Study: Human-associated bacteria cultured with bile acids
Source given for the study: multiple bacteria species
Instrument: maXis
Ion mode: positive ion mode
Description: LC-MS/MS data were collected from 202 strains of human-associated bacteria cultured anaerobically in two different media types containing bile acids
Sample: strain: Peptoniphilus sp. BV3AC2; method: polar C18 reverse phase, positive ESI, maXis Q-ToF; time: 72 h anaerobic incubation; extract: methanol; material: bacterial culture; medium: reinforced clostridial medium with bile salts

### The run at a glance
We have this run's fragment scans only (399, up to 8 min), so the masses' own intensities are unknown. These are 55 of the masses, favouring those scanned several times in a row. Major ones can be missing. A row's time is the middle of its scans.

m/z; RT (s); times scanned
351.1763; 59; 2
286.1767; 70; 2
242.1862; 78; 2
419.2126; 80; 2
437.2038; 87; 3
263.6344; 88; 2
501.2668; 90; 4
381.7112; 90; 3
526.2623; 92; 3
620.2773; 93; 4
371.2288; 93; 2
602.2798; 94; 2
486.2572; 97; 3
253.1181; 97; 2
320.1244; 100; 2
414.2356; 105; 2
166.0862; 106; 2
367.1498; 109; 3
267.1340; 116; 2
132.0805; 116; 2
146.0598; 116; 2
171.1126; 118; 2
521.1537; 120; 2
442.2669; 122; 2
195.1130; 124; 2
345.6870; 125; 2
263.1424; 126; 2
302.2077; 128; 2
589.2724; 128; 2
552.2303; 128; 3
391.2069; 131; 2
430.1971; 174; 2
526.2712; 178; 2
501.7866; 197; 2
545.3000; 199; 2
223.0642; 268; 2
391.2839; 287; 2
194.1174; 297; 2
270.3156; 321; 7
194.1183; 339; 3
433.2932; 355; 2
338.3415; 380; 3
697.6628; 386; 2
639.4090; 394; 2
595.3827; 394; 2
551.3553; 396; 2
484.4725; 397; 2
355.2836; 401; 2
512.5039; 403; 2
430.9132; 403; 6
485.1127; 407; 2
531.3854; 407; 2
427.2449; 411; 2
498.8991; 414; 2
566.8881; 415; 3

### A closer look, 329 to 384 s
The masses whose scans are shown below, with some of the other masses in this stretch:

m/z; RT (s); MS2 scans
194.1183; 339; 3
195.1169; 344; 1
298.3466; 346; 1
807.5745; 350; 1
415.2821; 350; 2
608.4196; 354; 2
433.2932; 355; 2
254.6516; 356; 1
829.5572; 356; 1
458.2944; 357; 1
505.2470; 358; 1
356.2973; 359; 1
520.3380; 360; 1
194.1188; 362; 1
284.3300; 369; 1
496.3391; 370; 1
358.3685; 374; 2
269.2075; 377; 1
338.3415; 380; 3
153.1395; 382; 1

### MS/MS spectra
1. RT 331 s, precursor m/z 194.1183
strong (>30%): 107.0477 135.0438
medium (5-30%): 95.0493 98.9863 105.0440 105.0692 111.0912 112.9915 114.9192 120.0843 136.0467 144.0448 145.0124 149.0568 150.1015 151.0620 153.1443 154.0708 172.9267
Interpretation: Ion formula C11H16NO2+; adduct and structure open. This scan alone may not settle the call.

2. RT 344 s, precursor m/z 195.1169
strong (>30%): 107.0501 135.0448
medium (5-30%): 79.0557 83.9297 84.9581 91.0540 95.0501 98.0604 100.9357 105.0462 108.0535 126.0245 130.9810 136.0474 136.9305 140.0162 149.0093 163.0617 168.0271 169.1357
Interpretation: By mass alone: 91.0540 C7H7+. No confident formula. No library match.

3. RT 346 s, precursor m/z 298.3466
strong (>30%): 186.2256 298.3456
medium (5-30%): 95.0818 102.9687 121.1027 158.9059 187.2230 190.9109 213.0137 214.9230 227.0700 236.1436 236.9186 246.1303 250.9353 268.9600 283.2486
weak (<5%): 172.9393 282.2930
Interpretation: Ion formula C20H44N+; adduct and structure open. This scan alone may not settle the call.

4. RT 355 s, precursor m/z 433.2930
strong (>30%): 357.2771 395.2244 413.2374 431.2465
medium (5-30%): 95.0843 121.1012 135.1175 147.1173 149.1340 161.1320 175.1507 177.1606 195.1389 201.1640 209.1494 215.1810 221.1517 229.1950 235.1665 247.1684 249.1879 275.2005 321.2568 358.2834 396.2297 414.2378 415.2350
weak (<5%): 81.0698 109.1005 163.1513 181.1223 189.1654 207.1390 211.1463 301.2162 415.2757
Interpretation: Ion formula C24H42NaO5+; adduct and structure open. Another ion of the same compound would help confirm this. Some main peaks are unassigned, so the spectrum may be mixed.

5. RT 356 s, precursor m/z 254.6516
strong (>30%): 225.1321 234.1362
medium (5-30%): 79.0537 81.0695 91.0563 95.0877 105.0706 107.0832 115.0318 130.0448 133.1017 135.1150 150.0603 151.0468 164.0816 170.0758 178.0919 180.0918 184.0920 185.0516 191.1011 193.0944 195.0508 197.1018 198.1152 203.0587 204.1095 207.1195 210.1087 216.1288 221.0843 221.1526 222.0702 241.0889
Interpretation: No confident formula. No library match.

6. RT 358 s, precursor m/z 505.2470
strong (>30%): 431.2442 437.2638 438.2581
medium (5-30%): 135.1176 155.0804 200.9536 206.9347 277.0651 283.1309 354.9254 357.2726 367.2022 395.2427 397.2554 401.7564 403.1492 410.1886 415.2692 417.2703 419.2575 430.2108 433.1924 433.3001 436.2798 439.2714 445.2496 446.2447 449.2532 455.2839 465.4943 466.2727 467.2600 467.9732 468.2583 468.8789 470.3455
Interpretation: Ion formula probably C25H37N4O5S+. This scan alone may not settle the call. Some main peaks are unassigned, so the spectrum may be mixed.

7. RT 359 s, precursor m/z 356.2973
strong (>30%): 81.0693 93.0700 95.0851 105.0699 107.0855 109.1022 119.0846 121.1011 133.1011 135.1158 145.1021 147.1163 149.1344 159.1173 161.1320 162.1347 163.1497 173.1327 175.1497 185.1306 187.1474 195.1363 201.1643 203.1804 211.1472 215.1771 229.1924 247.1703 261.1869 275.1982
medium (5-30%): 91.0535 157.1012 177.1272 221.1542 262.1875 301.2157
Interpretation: Ion formula probably C24H38NO+. This scan alone may not settle the call.
Peak assignments:
- 211.1472 = C16H19+
- 203.1804 = C15H23+
- 201.1643 = C15H21+
- 187.1474 = C14H19+
- 177.1272 = C12H17O+
- 173.1327 = C13H17+
- 161.1320 = C12H17+
- 159.1173 = C12H15+
- 157.1012 = C12H13+
- 147.1163 = C11H15+
- 145.1021 = C11H13+
- 135.1158 = C10H15+
- 133.1011 = C10H13+
- 121.1011 = C9H13+
- 119.0846 = C9H11+
- 107.0855 = C8H11+
- 105.0699 = C8H9+
- 95.0851 = C7H11+
- 93.0700 = C7H9+
- 91.0535 = C7H7+
- 81.0693 = C6H9+

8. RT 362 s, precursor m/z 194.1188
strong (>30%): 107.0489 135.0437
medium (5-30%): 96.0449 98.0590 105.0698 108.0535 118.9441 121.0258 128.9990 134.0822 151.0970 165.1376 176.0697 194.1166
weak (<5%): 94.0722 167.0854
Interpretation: Ion formula C11H16NO2+; adduct and structure open. This scan alone may not settle the call.
Structure candidates for C11H16NO2 [M]+, most likely first:
- (4-carboxyphenyl)methyl-trimethylazanium, C[N+](C)(C)Cc1ccc(C(=O)O)cc1: 0.22
- not listed: 0.78
Peak assignments:
- 194.1166 = precursor
- 135.0437 = C8H7O2+ (loss of C3H9N)
- 107.0489 = C7H7O+ (loss of C4H9NO)
- 105.0698 = C8H9+ (loss of C3H7NO2)
- 96.0449 = C5H6NO+ (loss of C6H10O)

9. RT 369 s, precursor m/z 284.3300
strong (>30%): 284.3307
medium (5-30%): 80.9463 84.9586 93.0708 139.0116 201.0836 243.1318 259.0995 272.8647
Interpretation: Ion formula probably C19H42N+. This scan alone may not settle the call.

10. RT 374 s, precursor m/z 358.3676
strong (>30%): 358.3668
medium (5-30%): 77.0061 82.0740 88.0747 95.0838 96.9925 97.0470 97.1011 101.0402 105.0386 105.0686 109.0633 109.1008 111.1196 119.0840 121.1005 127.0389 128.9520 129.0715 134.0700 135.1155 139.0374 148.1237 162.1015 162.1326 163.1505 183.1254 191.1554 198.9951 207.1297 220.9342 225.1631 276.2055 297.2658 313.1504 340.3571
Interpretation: Ion formula probably C22H48NO2+.

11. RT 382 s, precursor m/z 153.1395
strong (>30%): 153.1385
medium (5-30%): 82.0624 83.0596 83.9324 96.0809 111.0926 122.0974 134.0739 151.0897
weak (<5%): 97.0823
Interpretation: Ion formula probably C9H17N2+.

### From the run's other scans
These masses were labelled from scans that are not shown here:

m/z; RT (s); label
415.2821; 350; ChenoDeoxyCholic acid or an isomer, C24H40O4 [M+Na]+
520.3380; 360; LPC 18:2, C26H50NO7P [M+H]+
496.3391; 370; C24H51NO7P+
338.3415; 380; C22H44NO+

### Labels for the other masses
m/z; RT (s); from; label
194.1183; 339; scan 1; probably C11H16NO2+
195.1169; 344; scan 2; not assigned
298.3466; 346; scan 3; probably C20H44N+
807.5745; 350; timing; probably [2M+Na]+ of the molecule that gives 415.2821 (ChenoDeoxyCholic acid or an isomer)
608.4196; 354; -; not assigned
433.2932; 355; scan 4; probably C24H42NaO5+ (the spectrum may be mixed)
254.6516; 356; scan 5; not assigned
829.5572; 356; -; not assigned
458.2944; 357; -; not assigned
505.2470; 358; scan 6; tentatively C25H37N4O5S+ (the spectrum may be mixed)
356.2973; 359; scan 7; tentatively C24H38NO+
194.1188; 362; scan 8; probably C11H16NO2+
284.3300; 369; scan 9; tentatively C19H42N+
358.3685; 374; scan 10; tentatively C22H48NO2+
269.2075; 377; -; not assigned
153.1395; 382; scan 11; tentatively C9H17N2+

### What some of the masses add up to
- At 350 s, 2 masses probably come from one molecule, ChenoDeoxyCholic acid or an isomer (C24H40O4): 415.2821 [M+Na]+ and 807.5745 [2M+Na]+.